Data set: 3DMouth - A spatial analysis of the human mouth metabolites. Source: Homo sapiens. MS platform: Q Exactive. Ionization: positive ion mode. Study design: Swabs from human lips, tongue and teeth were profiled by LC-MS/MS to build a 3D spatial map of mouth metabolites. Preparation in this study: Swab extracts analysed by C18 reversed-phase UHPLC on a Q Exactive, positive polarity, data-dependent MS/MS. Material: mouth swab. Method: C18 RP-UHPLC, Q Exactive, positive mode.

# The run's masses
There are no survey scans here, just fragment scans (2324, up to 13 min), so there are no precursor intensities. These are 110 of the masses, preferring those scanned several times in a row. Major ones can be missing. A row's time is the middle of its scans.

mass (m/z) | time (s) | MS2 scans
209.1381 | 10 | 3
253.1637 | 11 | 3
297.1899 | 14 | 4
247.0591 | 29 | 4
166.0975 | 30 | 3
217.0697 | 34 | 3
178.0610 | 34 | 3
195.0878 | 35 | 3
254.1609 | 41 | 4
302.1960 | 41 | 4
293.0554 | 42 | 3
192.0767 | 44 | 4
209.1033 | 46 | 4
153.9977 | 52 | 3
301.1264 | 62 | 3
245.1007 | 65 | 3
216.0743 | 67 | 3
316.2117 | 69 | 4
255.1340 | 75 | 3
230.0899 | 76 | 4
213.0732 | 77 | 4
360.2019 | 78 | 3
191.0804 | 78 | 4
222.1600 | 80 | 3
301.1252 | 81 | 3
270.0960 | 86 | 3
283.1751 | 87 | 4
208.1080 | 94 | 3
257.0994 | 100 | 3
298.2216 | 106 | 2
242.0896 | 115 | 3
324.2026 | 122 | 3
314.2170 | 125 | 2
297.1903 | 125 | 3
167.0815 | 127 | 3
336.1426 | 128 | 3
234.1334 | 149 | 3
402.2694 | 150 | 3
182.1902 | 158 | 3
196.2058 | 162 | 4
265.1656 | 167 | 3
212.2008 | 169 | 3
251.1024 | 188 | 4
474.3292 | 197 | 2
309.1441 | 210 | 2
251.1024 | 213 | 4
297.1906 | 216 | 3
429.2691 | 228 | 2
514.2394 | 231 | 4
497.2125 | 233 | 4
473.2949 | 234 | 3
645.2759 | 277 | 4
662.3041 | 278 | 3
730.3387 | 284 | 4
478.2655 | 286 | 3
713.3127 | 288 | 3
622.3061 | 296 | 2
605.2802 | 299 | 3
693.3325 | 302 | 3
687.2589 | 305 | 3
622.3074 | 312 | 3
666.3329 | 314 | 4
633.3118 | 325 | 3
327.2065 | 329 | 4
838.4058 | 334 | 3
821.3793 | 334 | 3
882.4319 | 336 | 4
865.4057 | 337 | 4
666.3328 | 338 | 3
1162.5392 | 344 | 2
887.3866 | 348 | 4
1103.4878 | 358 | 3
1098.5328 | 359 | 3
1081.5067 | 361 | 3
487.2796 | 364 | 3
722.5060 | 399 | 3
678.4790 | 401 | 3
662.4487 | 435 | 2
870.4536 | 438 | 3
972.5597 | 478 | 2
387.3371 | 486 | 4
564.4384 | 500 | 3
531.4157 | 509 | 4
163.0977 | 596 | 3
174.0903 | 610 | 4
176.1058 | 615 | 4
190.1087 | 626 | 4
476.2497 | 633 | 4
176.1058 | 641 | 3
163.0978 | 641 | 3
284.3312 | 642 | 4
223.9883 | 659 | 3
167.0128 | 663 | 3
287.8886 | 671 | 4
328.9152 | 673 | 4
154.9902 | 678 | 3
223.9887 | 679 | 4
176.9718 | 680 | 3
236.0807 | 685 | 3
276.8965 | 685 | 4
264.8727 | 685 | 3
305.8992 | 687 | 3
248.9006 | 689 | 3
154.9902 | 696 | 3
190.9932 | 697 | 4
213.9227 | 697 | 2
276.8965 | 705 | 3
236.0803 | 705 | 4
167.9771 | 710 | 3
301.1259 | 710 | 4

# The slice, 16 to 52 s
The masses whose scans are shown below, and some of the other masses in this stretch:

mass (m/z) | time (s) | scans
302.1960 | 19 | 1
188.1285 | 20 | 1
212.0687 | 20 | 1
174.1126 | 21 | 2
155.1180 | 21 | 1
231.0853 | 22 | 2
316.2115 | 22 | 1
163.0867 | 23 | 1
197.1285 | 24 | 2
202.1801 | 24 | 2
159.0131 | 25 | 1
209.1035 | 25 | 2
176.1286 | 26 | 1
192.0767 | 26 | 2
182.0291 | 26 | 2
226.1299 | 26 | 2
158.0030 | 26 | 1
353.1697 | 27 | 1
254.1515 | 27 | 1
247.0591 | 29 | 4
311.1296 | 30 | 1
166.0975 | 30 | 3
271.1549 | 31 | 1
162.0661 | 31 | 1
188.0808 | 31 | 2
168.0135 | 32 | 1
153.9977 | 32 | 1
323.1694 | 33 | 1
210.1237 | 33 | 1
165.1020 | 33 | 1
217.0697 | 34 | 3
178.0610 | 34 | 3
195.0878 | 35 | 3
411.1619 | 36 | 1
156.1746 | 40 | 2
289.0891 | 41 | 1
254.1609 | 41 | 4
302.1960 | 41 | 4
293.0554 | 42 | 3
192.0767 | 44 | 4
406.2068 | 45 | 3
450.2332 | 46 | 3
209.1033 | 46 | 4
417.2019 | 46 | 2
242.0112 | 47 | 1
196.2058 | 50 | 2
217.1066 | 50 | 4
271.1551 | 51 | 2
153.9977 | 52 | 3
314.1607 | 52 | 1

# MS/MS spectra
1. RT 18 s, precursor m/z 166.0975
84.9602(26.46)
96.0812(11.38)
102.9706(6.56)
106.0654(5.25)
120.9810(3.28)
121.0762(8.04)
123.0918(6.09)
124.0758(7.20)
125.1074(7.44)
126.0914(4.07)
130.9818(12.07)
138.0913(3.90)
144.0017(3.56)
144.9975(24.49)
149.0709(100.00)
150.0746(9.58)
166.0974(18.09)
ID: C8H12N3O+; most likely C8H11N3O as [M+H]+. No structure assigned.
Candidates for C8H11N3O [M+H]+, with the chance of each: (3-amino-4-methylphenyl)urea, Cc1ccc(NC(N)=O)cc1N: 0.17; (5-amino-2-methylphenyl)urea, Cc1ccc(N)cc1NC(N)=O: 0.03; other: 0.80
Assigned peaks: m/z 96.0812 C6H10N+; m/z 106.0654 C7H8N+; m/z 121.0762 C7H9N2+; m/z 123.0918 C7H11N2+; m/z 124.0758 C7H10NO+; m/z 126.0914 C7H12NO+; m/z 149.0709 C8H9N2O+; m/z 166.0974 C8H12N3O+ (precursor)

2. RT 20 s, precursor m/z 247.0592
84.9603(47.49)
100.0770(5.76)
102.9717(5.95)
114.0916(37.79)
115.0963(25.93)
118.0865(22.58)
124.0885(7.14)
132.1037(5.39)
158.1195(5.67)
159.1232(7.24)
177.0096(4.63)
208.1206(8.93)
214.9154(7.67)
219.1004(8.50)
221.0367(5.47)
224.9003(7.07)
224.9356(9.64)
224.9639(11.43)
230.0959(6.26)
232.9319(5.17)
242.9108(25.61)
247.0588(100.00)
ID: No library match. No confident formula. Small ions: 118.0865 C5H12NO2+.

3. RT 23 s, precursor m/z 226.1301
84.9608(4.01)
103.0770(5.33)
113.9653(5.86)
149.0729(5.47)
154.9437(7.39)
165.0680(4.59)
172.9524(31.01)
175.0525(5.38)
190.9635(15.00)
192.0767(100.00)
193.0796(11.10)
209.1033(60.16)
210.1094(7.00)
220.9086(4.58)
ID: Best ion formula, uncertain: C9H16N5O2+. This ion alone may not settle the call. Some main peaks are unassigned, so the spectrum may be mixed.

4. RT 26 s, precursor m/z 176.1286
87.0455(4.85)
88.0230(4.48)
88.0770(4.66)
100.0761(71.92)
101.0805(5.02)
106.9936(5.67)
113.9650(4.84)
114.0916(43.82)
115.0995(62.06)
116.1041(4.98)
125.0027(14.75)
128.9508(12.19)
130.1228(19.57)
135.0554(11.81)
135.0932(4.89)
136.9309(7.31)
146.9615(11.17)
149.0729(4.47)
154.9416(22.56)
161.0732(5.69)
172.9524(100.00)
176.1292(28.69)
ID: C8H18NO3+; most likely C8H17NO3 as [M+H]+. No structure assigned.
Assigned peaks: m/z 87.0455 C4H7O2+; m/z 88.0770 C4H10NO+; m/z 100.0761 C5H10NO+; m/z 114.0916 C6H12NO+; m/z 130.1228 C7H16NO+; m/z 176.1292 C8H18NO3+ (precursor)

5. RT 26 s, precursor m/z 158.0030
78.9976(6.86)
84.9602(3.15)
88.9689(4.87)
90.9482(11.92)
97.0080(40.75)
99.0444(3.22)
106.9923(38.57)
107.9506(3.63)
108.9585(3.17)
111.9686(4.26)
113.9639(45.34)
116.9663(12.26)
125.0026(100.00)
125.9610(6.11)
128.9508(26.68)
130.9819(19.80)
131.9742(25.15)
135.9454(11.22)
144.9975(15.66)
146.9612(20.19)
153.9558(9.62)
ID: Reads as inorganic or metal-containing ion.

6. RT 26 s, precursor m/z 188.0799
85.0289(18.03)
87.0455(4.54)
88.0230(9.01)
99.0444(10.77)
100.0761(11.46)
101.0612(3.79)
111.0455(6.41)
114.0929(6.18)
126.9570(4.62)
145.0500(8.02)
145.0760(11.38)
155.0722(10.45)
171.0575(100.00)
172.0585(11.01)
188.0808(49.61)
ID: Comes out with scan 1, and the two masses fit one molecule, C8H11N3O, as [M+H]+ there and [M+Na]+ here. So this ion is probably C8H11N3NaO+.

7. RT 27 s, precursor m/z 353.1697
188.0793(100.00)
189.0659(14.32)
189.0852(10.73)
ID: Appears at about the same time as scan 1, and together they fit one molecule, C8H11N3O, as [M+H]+ there and [2M+Na]+ here. The ion is then C16H22N6NaO2+.
Assigned peaks: m/z 188.0793 C8H11N3NaO+; m/z 189.0659 C10H9N2O2+

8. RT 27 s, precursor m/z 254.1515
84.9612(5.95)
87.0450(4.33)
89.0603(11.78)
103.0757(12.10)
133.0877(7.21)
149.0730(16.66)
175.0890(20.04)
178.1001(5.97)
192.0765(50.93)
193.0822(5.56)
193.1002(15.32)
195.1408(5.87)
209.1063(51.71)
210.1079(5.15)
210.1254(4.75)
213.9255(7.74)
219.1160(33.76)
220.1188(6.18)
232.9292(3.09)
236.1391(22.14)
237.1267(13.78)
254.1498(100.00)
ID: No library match. No confident formula. Mass differences fit NH3 to 237.1267, H2O + NH3 to 219.1160. Small ions: 89.0603 C4H9O2+, 87.0450 C4H7O2+.

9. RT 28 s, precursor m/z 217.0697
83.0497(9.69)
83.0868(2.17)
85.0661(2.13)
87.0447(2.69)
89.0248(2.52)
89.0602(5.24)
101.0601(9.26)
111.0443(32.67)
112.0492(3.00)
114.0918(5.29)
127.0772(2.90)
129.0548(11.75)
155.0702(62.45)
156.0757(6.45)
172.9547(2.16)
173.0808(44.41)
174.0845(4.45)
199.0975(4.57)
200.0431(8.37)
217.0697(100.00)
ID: Ion formula C8H10N4NaO2+; adduct and structure open. This ion alone may not settle the call.
Assigned peaks: m/z 83.0497 C5H7O+; m/z 87.0447 C4H7O2+; m/z 101.0601 C5H9O2+; m/z 111.0443 C6H7O2+; m/z 173.0808 C7H10N4Na+; m/z 200.0431 C8H7N3NaO2+; m/z 217.0697 C8H10N4NaO2+ (precursor)

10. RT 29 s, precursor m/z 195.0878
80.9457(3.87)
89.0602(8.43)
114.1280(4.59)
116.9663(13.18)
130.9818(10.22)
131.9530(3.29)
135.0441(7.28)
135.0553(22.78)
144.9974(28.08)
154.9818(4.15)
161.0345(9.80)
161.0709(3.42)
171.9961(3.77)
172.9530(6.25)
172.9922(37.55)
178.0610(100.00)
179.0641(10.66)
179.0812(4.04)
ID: Ion formula C8H11N4O2+; adduct and structure open.
Candidates for C8H10N4O2 [M+H]+, with the chance of each: [3-(carbamoylamino)phenyl]urea, NC(=O)Nc1cccc(NC(N)=O)c1: 0.38; 3-(2-carbamoylhydrazinyl)benzamide, NC(=O)NNc1cccc(C(N)=O)c1: 0.04; other: 0.58
Assigned peaks: m/z 135.0553 C7H7N2O+; m/z 178.0610 C8H8N3O2+

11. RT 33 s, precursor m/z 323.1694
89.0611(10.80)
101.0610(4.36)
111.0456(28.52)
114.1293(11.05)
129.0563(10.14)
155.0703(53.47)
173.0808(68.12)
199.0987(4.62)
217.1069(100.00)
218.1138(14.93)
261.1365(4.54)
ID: Ion formula C14H27O8+; adduct and structure open. Class: Fatty Acyls.
Assigned peaks: m/z 89.0611 C4H9O2+; m/z 101.0610 C5H9O2+; m/z 111.0456 C6H7O2+; m/z 129.0563 C6H9O3+; m/z 173.0808 C8H13O4+; m/z 217.1069 C10H17O5+; m/z 261.1365 C12H21O6+

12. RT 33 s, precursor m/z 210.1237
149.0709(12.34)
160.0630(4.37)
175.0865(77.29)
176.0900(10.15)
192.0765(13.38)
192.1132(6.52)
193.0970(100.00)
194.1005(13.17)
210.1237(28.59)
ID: Ion formula C10H16N3O2+; adduct and structure open. Class: Benzene and substituted derivatives.
Assigned peaks: m/z 149.0709 C8H9N2O+; m/z 175.0865 C10H11N2O+; m/z 192.1132 C10H14N3O+; m/z 193.0970 C10H13N2O2+; m/z 210.1237 C10H16N3O2+ (precursor)

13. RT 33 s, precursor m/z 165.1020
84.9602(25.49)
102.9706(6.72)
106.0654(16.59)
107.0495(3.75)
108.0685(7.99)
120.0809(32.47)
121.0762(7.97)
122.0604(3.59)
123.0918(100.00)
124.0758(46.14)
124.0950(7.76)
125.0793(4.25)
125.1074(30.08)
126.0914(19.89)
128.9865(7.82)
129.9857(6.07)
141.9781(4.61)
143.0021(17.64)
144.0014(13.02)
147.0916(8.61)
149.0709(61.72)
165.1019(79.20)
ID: Ion formula C9H13N2O+; adduct and structure open.
Assigned peaks: m/z 106.0654 C7H8N+; m/z 120.0809 C8H10N+; m/z 121.0762 C7H9N2+; m/z 123.0918 C7H11N2+; m/z 124.0758 C7H10NO+; m/z 126.0914 C7H12NO+; m/z 147.0916 C9H11N2+; m/z 149.0709 C8H9N2O+; m/z 165.1019 C9H13N2O+ (precursor)

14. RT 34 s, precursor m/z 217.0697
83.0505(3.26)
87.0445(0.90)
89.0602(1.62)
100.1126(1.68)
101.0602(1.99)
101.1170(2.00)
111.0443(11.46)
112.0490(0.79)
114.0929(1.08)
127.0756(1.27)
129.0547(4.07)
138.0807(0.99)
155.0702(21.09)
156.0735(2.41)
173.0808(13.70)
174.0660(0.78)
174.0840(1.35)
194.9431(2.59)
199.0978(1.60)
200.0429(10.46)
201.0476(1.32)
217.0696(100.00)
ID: Ion formula C8H10N4NaO2+; adduct and structure open. This ion alone may not settle the call.
Assigned peaks: m/z 83.0505 C5H7O+; m/z 87.0445 C4H7O2+; m/z 101.0602 C5H9O2+; m/z 111.0443 C6H7O2+; m/z 173.0808 C7H10N4Na+; m/z 200.0429 C8H7N3NaO2+; m/z 217.0696 C8H10N4NaO2+ (precursor)

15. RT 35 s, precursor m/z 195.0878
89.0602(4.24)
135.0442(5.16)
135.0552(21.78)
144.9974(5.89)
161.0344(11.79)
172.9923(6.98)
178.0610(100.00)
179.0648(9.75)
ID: Ion formula C8H11N4O2+; adduct and structure open.
Candidates for C8H10N4O2 [M+H]+, with the chance of each: [3-(carbamoylamino)phenyl]urea, NC(=O)Nc1cccc(NC(N)=O)c1: 0.38; 3-(2-carbamoylhydrazinyl)benzamide, NC(=O)NNc1cccc(C(N)=O)c1: 0.04; other: 0.58
Assigned peaks: m/z 135.0552 C7H7N2O+; m/z 178.0610 C8H8N3O2+

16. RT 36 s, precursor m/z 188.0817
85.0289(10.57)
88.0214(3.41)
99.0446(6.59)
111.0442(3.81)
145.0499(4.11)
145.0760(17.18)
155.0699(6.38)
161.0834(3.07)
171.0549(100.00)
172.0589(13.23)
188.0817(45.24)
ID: This mass peaks at the same time as that of scan 1, and together they fit one molecule, C8H11N3O, as [M+H]+ there and [M+Na]+ here. From this scan alone: C10H10N3O+; most likely C10H9N3O as [M+H]+. No structure assigned.
Assigned peaks: m/z 145.0760 C9H9N2+; m/z 171.0549 C10H7N2O+; m/z 188.0817 C10H10N3O+ (precursor)

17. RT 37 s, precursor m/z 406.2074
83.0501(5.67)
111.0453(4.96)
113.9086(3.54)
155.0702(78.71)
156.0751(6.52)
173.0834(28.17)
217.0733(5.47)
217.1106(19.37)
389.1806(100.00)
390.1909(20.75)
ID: Ion formula C18H32NO9+; adduct and structure open. Class: Carboxylic acids and derivatives.
Assigned peaks: m/z 83.0501 C5H7O+; m/z 111.0453 C6H7O2+; m/z 389.1806 C18H29O9+

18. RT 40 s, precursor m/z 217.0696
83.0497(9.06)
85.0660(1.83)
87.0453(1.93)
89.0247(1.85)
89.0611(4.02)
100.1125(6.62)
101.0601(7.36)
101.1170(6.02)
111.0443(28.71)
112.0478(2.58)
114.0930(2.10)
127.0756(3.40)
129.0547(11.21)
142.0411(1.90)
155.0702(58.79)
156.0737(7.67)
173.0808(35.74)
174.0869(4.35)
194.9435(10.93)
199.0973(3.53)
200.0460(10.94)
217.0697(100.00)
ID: Ion formula C8H10N4NaO2+; adduct and structure open. This ion alone may not settle the call.
Assigned peaks: m/z 83.0497 C5H7O+; m/z 101.0601 C5H9O2+; m/z 111.0443 C6H7O2+; m/z 173.0808 C7H10N4Na+; m/z 217.0697 C8H10N4NaO2+ (precursor)

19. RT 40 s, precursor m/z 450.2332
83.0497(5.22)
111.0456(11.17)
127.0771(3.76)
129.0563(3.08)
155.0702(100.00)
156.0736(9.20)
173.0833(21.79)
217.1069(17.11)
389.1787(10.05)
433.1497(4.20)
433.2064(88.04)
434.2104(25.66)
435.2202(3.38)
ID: Ion formula C20H36NO10+; adduct and structure open. Class: Carboxylic acids and derivatives.
Assigned peaks: m/z 83.0497 C5H7O+; m/z 111.0456 C6H7O2+; m/z 217.1069 C10H17O5+; m/z 389.1787 C18H29O9+; m/z 433.2064 C20H33O10+

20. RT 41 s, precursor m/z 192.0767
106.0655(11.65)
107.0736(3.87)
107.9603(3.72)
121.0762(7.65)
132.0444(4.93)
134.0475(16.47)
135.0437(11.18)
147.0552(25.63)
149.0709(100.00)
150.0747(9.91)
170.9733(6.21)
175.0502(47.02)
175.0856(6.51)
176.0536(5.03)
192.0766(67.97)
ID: Ion formula C9H10N3O2+; adduct and structure open.
Assigned peaks: m/z 106.0655 C7H8N+; m/z 121.0762 C7H9N2+; m/z 132.0444 C8H6NO+; m/z 135.0437 C8H7O2+; m/z 147.0552 C8H7N2O+; m/z 149.0709 C8H9N2O+; m/z 175.0502 C9H7N2O2+; m/z 192.0766 C9H10N3O2+ (precursor)

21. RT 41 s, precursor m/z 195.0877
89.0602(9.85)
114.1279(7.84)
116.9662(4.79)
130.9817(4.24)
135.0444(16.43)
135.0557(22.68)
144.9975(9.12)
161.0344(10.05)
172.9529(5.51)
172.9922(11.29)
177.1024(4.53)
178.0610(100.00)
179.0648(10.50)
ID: Ion formula C8H11N4O2+; adduct and structure open.
Candidates for C8H10N4O2 [M+H]+, with the chance of each: [3-(carbamoylamino)phenyl]urea, NC(=O)Nc1cccc(NC(N)=O)c1: 0.38; 3-(2-carbamoylhydrazinyl)benzamide, NC(=O)NNc1cccc(C(N)=O)c1: 0.04; other: 0.58
Assigned peaks: m/z 135.0557 C7H7N2O+; m/z 178.0610 C8H8N3O2+

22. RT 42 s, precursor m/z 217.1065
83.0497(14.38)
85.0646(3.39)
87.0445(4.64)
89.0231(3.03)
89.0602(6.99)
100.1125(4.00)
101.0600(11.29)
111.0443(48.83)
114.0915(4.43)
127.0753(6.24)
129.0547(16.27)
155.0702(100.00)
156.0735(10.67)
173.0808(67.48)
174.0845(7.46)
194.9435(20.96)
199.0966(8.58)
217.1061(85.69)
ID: Ion formula C10H17O5+; adduct and structure open.
Assigned peaks: m/z 83.0497 C5H7O+; m/z 87.0445 C4H7O2+; m/z 89.0602 C4H9O2+; m/z 101.0600 C5H9O2+; m/z 111.0443 C6H7O2+; m/z 127.0753 C7H11O2+; m/z 129.0547 C6H9O3+; m/z 173.0808 C8H13O4+; m/z 199.0966 C10H15O4+; m/z 217.1061 C10H17O5+ (precursor)

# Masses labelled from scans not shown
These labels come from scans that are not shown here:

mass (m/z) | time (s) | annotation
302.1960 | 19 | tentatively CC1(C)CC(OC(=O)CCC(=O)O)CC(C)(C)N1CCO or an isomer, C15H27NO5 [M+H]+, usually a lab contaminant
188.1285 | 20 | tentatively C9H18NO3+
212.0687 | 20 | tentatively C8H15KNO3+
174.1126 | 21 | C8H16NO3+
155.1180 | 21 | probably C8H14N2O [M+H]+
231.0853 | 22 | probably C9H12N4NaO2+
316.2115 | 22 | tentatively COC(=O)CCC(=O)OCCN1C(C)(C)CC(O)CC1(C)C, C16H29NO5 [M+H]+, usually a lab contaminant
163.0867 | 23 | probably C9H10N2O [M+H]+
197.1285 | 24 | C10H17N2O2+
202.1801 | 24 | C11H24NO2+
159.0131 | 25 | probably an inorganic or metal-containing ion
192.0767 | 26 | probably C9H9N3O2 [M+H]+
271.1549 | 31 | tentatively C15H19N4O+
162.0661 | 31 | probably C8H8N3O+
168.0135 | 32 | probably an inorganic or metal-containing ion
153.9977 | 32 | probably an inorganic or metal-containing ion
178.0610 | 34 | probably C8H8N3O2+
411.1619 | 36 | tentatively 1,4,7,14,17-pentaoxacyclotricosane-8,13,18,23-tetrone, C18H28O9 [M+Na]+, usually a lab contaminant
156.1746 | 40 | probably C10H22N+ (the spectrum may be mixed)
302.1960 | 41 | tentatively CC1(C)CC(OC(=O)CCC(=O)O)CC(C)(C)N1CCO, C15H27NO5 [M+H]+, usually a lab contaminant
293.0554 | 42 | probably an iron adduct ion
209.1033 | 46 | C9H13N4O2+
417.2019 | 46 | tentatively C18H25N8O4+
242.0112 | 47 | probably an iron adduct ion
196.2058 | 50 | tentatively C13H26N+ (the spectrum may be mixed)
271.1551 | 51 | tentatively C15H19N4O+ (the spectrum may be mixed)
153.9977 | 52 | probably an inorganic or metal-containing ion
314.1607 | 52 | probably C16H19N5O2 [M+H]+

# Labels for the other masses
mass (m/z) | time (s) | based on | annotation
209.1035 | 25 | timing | probably [M+NH4]+ of the molecule that gives 192.0767 (C9H9N3O2)
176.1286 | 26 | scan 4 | probably C8H17NO3 [M+H]+
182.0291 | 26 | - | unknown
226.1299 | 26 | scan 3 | tentatively C9H16N5O2+ (the spectrum may be mixed)
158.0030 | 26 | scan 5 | probably an inorganic or metal-containing ion
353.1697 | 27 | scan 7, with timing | probably [2M+Na]+ of the molecule that gives 166.0975 (C8H11N3O)
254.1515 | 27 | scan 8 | unknown
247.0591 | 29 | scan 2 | unknown
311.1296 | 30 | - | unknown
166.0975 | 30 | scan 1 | probably C8H11N3O [M+H]+
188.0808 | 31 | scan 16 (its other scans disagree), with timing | probably C10H9N3O [M+H]+, though it may just be [M+Na]+ of the molecule that gives 166.0975 (C8H11N3O)
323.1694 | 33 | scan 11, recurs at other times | C14H27O8+ (perhaps background, or a peak's tail)
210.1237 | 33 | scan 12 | C10H16N3O2+
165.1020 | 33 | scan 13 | C9H13N2O+
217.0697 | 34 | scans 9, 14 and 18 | probably C8H10N4NaO2+
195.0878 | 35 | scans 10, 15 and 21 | C8H11N4O2+
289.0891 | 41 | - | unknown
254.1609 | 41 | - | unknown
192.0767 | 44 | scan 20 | C9H10N3O2+
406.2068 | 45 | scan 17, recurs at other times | C18H32NO9+ (perhaps background, or a peak's tail)
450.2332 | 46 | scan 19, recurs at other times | C20H36NO10+ (perhaps background, or a peak's tail)
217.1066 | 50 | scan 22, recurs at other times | C10H17O5+ (perhaps background, or a peak's tail)

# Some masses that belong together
- At 26 s, 2 masses probably come from one molecule, C9H9N3O2: 192.0767 [M+H]+ and 209.1035 [M+NH4]+.
- At 30 s, 2 masses probably come from one molecule, C8H11N3O: 166.0975 [M+H]+ and 353.1697 [2M+Na]+.